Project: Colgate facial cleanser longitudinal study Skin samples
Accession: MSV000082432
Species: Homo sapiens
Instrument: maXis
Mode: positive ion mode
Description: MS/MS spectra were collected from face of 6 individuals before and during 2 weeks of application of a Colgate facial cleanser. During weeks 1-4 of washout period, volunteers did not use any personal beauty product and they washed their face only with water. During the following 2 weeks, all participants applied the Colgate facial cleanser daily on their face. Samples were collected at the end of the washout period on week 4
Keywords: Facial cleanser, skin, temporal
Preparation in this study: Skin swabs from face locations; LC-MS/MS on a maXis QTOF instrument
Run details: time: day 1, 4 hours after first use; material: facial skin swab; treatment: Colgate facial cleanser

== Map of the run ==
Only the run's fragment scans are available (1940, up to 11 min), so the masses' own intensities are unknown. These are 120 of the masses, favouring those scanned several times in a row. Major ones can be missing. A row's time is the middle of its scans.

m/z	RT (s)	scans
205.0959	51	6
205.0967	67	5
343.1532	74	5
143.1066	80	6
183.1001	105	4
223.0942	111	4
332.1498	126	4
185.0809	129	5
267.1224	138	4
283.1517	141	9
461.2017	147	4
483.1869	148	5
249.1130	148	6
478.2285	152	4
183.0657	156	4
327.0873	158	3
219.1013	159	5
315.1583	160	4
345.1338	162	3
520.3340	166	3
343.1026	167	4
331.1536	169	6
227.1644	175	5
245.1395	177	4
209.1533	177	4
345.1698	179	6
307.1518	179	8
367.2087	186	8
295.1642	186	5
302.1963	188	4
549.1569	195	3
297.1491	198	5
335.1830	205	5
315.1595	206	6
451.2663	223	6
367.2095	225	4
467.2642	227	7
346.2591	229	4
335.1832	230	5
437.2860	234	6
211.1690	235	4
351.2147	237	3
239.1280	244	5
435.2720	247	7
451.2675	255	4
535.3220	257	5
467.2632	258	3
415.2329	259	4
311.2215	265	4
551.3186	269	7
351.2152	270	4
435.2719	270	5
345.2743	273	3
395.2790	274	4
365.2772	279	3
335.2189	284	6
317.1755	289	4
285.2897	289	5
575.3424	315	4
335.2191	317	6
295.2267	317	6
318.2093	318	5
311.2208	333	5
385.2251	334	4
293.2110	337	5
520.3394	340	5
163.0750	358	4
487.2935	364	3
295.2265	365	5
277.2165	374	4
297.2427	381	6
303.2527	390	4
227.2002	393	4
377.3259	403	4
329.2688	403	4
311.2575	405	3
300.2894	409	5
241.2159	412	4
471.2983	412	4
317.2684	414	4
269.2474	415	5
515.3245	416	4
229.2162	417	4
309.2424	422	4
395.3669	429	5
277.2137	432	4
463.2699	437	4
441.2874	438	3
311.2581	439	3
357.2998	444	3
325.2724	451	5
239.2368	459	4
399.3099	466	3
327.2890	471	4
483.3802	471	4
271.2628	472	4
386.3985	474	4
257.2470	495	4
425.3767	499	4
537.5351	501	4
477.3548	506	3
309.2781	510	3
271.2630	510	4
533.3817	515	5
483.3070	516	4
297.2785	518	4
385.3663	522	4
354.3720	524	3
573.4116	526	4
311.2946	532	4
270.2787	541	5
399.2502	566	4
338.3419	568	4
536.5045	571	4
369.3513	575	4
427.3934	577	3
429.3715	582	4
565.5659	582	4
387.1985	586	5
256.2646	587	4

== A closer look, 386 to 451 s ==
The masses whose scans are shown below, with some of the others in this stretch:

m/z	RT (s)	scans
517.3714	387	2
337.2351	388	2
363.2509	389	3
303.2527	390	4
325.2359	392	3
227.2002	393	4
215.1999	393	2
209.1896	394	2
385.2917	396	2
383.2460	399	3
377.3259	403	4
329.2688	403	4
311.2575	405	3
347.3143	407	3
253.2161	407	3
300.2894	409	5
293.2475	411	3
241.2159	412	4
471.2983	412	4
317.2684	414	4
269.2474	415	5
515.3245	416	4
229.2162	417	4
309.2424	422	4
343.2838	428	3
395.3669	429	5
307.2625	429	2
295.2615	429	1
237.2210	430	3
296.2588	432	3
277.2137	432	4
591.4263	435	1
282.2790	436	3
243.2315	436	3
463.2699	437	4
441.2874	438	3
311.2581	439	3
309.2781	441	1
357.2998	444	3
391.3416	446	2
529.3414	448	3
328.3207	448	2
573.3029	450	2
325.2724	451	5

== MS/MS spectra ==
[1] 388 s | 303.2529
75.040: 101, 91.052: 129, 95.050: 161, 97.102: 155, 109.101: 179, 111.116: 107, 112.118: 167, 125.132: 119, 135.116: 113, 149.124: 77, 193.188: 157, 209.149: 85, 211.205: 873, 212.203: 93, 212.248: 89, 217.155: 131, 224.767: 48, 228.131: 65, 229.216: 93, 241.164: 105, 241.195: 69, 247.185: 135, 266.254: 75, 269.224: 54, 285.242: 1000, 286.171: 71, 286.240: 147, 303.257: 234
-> Likely the lipid MG 14:0 (C17H34O4, [M+H]+). (p = 0.90).
Peak assignments: m/z 95.050 C6H7O+; m/z 97.102 C7H13+; m/z 109.101 C8H13+; m/z 111.116 C8H15+; m/z 125.132 C9H17+; m/z 135.116 C10H15+; m/z 211.205 C14H27O+ (loss of C3H8O3); m/z 229.216 C14H29O2+ (loss of C3H6O2); m/z 285.242 C17H33O3+ (loss of H2O)

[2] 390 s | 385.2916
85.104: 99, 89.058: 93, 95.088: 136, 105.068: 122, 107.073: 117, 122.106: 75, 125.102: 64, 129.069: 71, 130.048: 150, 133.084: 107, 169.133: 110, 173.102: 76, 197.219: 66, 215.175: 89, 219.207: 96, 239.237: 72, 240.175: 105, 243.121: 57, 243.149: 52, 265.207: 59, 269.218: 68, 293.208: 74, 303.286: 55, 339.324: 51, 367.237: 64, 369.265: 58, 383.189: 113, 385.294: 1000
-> Ion formula probably C20H42NaO5+.

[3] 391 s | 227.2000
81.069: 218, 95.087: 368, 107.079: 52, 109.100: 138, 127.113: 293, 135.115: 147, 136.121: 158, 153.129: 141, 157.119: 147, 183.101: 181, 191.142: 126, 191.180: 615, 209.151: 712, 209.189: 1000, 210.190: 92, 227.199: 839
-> C14H27O2+; most likely C14H26O2 as [M+H]+. No structure assigned. A better scan would help confirm this. (p = 0.89).
Peak assignments: m/z 81.069 C6H9+; m/z 95.087 C7H11+; m/z 109.100 C8H13+; m/z 191.180 C14H23+ (loss of 2 H2O); m/z 209.189 C14H25O+ (loss of H2O); m/z 227.199 C14H27O2+ precursor

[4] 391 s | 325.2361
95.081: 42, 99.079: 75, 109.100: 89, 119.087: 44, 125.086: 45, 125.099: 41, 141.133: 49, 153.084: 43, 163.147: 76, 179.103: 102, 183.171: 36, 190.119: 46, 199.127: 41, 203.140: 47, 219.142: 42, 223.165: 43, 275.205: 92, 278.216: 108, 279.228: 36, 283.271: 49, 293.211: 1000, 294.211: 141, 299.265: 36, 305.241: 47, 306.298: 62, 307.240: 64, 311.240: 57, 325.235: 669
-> Elutes with scan 1, and together they fit one molecule, C17H34O4, as [M+H]+ there and [M+Na]+ here. A weak lead: MG 14:0, C17H34O4, [M+Na]+. Another ion of the same compound would help confirm this. (p = 0.51).
Peak assignments: m/z 119.087 C9H11+; m/z 163.147 C12H19+; m/z 179.103 C9H16NaO2+; m/z 223.165 C12H24NaO2+; m/z 293.211 C16H30NaO3+ (loss of CH4O); m/z 325.235 C17H34NaO4+ precursor

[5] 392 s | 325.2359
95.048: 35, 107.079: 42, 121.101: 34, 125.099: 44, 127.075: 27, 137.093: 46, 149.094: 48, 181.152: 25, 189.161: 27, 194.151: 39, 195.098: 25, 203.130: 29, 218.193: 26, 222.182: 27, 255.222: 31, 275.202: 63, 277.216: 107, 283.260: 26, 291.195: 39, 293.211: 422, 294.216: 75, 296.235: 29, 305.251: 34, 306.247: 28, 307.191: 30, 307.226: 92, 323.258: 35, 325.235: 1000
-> Comes out with scan 1, and together they fit one molecule, C17H34O4, as [M+H]+ there and [M+Na]+ here. The ion is then C17H34NaO4+.

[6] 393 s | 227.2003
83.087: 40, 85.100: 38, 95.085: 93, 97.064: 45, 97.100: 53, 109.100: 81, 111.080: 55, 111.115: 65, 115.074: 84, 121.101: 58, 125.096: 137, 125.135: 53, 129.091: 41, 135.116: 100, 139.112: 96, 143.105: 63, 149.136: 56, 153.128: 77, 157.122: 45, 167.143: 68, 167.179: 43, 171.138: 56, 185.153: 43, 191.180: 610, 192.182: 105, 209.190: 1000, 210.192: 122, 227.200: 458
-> [M+H]+ of C14H26O2; a weak lead is delta-Tetradecalactone, CCCCCCCCCC1CCCC(=O)O1 or something close to it. (p = 0.51). Likely class: Lactones.
Candidates for C14H26O2 [M+H]+, with the chance of each: delta-Tetradecalactone, CCCCCCCCCC1CCCC(=O)O1 (20%); gamma-Tetradecalactone, CCCCCCCCCCC1CCC(=O)O1 (7%); 8-heptyloxocan-2-one, CCCCCCCC1CCCCCC(=O)O1 (4%); something else (69%)
Peak assignments: m/z 95.085 C7H11+; m/z 97.064 C6H9O+; m/z 97.100 C7H13+; m/z 109.100 C8H13+; m/z 111.080 C7H11O+; m/z 111.115 C8H15+; m/z 115.074 C6H11O2+; m/z 121.101 C9H13+; m/z 125.096 C8H13O+; m/z 129.091 C7H13O2+ (loss of C7H14); m/z 139.112 C9H15O+ (loss of C5H12O); m/z 153.128 C10H17O+ (loss of C4H10O); m/z 157.122 C9H17O2+ (loss of C5H10); m/z 167.143 C11H19O+ (loss of C3H8O); m/z 167.179 C12H23+ (loss of C2H4O2); m/z 171.138 C10H19O2+ (loss of C4H8); m/z 185.153 C11H21O2+ (loss of C3H6); m/z 191.180 C14H23+ (loss of 2 H2O); m/z 209.190 C14H25O+ (loss of H2O); m/z 227.200 C14H27O2+ precursor

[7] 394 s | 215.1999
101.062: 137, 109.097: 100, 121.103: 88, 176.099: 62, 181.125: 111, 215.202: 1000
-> Ion formula probably C13H27O2+.

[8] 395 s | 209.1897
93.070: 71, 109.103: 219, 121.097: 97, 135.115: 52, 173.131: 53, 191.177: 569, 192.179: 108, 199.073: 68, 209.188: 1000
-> Elutes with scan 6, and together they fit one molecule, C14H26O2, as [M+H]+ there and [M+H-H2O]+ here. The ion is then C14H25O+.

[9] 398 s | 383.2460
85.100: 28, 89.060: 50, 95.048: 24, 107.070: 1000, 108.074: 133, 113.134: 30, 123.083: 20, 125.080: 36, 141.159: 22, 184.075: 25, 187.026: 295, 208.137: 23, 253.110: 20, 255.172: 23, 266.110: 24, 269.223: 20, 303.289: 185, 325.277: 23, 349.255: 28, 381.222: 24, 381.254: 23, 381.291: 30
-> Likely 2-(2-tetradecoxyethoxy)ethyl hydrogen sulfate, CCCCCCCCCCCCCCOCCOCCOS(=O)(=O)O or a close isomer (C18H38O6S, [M+H]+). (p = 0.73). Likely class: Organic sulfuric acids and derivatives.
Peak assignments: m/z 89.060 C4H9O2+; m/z 107.070 C4H11O3+; m/z 187.026 C4H11O6S+; m/z 303.289 C18H39O3+ (loss of SO3)

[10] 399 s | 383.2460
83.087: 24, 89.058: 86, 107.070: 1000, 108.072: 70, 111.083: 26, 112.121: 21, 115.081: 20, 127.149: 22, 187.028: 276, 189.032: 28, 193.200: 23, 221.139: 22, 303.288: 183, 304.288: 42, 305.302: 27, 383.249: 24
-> Likely 2-(2-tetradecoxyethoxy)ethyl hydrogen sulfate, CCCCCCCCCCCCCCOCCOCCOS(=O)(=O)O or a close isomer (C18H38O6S, [M+H]+). (p = 0.74). Likely class: Organic sulfuric acids and derivatives.
Peak assignments: m/z 89.058 C4H9O2+; m/z 107.070 C4H11O3+; m/z 187.028 C4H11O6S+; m/z 303.288 C18H39O3+ (loss of SO3); m/z 383.249 C18H39O6S+ precursor

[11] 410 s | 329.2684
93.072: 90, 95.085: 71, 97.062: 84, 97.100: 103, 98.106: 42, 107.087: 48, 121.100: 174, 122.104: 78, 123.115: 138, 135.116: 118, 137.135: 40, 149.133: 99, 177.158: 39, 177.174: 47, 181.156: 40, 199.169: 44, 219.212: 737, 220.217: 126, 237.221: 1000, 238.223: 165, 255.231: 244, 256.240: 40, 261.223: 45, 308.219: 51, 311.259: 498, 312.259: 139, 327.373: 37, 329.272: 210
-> Composition C19H37O4+; not identified further. (p = 1.00).
Peak assignments: m/z 95.085 C7H11+; m/z 97.100 C7H13+; m/z 121.100 C9H13+; m/z 135.116 C10H15+; m/z 149.133 C11H17+; m/z 199.169 C12H23O2+; m/z 219.212 C16H27+; m/z 237.221 C16H29O+ (loss of C3H8O3); m/z 255.231 C16H31O2+ (loss of C3H6O2); m/z 261.223 C18H29O+; m/z 311.259 C19H35O3+ (loss of H2O)

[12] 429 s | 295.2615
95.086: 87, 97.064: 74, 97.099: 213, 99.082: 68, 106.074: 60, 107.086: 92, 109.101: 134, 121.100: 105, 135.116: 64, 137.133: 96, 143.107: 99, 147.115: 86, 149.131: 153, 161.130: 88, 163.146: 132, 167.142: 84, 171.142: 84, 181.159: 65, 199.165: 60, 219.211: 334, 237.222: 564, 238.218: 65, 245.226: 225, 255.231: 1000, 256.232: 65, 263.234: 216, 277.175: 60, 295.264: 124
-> Composition C19H35O2+; not identified further. (p = 1.00).
Peak assignments: m/z 95.086 C7H11+; m/z 97.064 C6H9O+; m/z 99.082 C6H11O+; m/z 107.086 C8H11+; m/z 109.101 C8H13+; m/z 135.116 C10H15+; m/z 137.133 C10H17+; m/z 143.107 C8H15O2+; m/z 147.115 C11H15+; m/z 149.131 C11H17+; m/z 167.142 C11H19O+; m/z 181.159 C12H21O+; m/z 219.211 C16H27+ (loss of C3H8O2); m/z 237.222 C16H29O+ (loss of C3H6O); m/z 245.226 C18H29+; m/z 255.231 C16H31O2+ (loss of C3H4); m/z 295.264 C19H35O2+ precursor

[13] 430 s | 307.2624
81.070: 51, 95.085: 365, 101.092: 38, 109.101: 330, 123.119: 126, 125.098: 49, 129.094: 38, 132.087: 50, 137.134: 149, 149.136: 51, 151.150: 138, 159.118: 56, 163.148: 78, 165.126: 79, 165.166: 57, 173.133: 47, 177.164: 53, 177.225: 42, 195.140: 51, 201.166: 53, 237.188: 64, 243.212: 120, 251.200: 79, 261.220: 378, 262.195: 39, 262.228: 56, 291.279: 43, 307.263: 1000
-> Composition C20H35O2+; not identified further. (p = 1.00). Likely class: Fatty Acyls. Possibly formed in the source.
Peak assignments: m/z 81.070 C6H9+; m/z 95.085 C7H11+; m/z 109.101 C8H13+; m/z 163.148 C12H19+; m/z 165.126 C11H17O+; m/z 177.164 C13H21+; m/z 251.200 C16H27O2+ (loss of C4H8); m/z 261.220 C18H29O+ (loss of C2H6O); m/z 307.263 C20H35O2+ precursor

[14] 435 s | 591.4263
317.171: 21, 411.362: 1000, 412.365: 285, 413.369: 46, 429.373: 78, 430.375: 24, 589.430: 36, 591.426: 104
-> C35H59O7+; most likely C35H58O7 as [M+H]+. No structure assigned. (p = 0.95).
Candidates for C35H58O7 [M+H]+, with the chance of each: CCC(CCC(C)C1CCC2C3C(=O)C=C4CC(OC5OC(CO)C(O)C(O)C5O)CCC4(C)C3CCC12C)C(C)C (47%); something else (53%)
Peak assignments: m/z 411.362 C29H47O+; m/z 429.373 C29H49O2+; m/z 591.426 C35H59O7+ precursor

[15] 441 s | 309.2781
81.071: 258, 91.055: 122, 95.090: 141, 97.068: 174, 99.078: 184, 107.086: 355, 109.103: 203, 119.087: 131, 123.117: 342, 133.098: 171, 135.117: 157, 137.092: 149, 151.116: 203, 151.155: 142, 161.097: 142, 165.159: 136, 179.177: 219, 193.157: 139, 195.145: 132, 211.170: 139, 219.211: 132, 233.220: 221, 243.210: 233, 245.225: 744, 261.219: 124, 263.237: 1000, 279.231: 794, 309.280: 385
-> Composition C20H37O2+; not identified further. (p = 1.00).
Peak assignments: m/z 91.055 C7H7+; m/z 107.086 C8H11+; m/z 119.087 C9H11+; m/z 123.117 C9H15+; m/z 135.117 C10H15+; m/z 193.157 C13H21O+; m/z 211.170 C13H23O2+ (loss of C7H14); m/z 219.211 C16H27+ (loss of C4H10O2); m/z 243.210 C18H27+; m/z 245.225 C18H29+; m/z 261.219 C18H29O+; m/z 263.237 C18H31O+ (loss of C2H6O); m/z 279.231 C18H31O2+ (loss of C2H6); m/z 309.280 C20H37O2+ precursor

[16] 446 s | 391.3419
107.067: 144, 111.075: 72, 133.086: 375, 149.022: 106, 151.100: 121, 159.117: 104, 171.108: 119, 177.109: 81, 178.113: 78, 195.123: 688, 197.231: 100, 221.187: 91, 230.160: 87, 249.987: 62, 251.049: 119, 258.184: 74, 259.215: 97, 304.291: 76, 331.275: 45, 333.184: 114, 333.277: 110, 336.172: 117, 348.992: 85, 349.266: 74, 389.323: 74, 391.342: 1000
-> C22H47O5+; most likely C22H46O5 as [M+H]+. No structure assigned.

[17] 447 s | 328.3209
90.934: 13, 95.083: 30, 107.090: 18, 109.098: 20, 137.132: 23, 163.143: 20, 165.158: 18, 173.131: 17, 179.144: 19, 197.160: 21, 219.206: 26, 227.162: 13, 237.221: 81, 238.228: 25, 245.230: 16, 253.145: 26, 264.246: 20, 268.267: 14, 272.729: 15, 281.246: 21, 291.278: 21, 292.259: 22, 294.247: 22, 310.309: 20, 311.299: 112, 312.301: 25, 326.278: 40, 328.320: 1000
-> Composition C20H42NO2+; not identified further.

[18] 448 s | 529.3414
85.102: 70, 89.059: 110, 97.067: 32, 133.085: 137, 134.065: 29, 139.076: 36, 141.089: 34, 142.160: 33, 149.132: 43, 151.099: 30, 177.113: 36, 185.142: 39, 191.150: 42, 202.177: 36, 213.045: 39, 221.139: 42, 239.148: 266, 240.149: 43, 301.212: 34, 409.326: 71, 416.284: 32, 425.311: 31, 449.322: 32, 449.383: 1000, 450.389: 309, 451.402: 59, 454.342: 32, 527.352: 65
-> C25H53O9S+; most likely C25H52O9S as [M+H]+. No structure assigned. (p = 0.87).
Candidates for C25H52O9S [M+H]+, with the chance of each: CCCCCCCCCCCCCCCOCCOCCOCCOCCOCCOS(=O)(=O)O (46%); something else (54%)
Peak assignments: m/z 85.102 C6H13+; m/z 89.059 C4H9O2+; m/z 133.085 C6H13O3+; m/z 149.132 C11H17+; m/z 221.139 C10H21O5+; m/z 239.148 C10H23O6+; m/z 449.383 C25H53O6+ (loss of SO3)

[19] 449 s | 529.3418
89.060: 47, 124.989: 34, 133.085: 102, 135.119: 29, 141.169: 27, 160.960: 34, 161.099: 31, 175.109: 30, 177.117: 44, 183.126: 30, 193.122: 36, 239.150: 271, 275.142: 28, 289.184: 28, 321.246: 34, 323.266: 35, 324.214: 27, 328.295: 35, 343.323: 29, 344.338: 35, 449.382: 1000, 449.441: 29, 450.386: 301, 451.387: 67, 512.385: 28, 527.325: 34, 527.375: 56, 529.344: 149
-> C25H53O9S+; most likely C25H52O9S as [M+H]+. No structure assigned. (p = 0.88). Likely class: Organic sulfuric acids and derivatives.
Candidates for C25H52O9S [M+H]+, with the chance of each: CCCCCCCCCCCCCCCOCCOCCOCCOCCOCCOS(=O)(=O)O (46%); something else (54%)
Peak assignments: m/z 89.060 C4H9O2+; m/z 133.085 C6H13O3+; m/z 239.150 C10H23O6+; m/z 449.382 C25H53O6+ (loss of SO3); m/z 529.344 C25H53O9S+ precursor

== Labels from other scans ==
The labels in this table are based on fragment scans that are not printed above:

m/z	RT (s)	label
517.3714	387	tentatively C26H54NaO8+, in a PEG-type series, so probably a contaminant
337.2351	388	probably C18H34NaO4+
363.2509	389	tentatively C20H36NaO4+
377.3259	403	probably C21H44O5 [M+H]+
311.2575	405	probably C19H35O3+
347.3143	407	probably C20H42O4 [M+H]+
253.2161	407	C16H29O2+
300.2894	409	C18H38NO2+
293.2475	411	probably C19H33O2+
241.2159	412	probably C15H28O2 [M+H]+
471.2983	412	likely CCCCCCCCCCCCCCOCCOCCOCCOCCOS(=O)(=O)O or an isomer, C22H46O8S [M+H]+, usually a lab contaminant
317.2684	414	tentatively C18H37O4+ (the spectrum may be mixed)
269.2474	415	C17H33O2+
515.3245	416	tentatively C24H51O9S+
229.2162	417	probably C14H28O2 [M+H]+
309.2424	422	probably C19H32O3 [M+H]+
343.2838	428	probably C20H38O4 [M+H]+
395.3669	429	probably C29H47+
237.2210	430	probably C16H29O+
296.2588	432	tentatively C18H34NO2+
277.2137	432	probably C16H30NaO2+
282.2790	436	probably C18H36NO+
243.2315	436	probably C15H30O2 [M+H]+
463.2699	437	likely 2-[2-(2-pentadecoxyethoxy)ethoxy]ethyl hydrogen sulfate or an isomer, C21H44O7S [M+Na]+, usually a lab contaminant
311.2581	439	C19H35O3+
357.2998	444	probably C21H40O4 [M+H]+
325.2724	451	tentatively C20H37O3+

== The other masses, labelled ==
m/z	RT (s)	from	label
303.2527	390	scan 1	likely MG 14:0, C17H34O4 [M+H]+
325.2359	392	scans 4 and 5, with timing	probably [M+Na]+ of the molecule that gives 303.2527 (likely MG 14:0)
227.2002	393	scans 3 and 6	tentatively delta-Tetradecalactone or an isomer, C14H26O2 [M+H]+
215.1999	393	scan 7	tentatively C13H27O2+
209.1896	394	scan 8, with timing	probably [M+H-H2O]+ of the molecule that gives 227.2002 (tentatively delta-Tetradecalactone or an isomer)
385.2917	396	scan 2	tentatively C20H42NaO5+, in a PEG-type series, so probably a contaminant
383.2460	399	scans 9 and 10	likely 2-(2-tetradecoxyethoxy)ethyl hydrogen sulfate or an isomer, C18H38O6S [M+H]+, usually a lab contaminant
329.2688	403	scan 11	C19H37O4+
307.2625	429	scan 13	C20H35O2+
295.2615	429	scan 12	C19H35O2+
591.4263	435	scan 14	probably C35H58O7 [M+H]+
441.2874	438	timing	probably [M+H]+ of the molecule that gives 463.2699 (C21H44O7S), usually a lab contaminant
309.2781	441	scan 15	C20H37O2+
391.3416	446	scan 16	probably C22H46O5 [M+H]+
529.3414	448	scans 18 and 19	probably C25H52O9S [M+H]+
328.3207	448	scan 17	probably C20H42NO2+
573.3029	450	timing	probably [M+2Na-H]+ of the molecule that gives 529.3414 (C25H52O9S)

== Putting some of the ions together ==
- At 390 s, 2 masses probably come from one molecule, likely MG 14:0 (C17H34O4): 303.2527 [M+H]+ and 325.2359 [M+Na]+.
- At 393 s, 2 masses probably come from one molecule, tentatively delta-Tetradecalactone or an isomer (C14H26O2): 227.2002 [M+H]+ and 209.1896 [M+H-H2O]+.
- At 437 s, 2 masses probably come from one molecule, likely 2-[2-(2-pentadecoxyethoxy)ethoxy]ethyl hydrogen sulfate or an isomer (C21H44O7S), usually a lab contaminant: 463.2699 [M+Na]+ and 441.2874 [M+H]+.
- At 448 s, 2 masses probably come from one molecule, C25H52O9S: 529.3414 [M+H]+ and 573.3029 [M+2Na-H]+.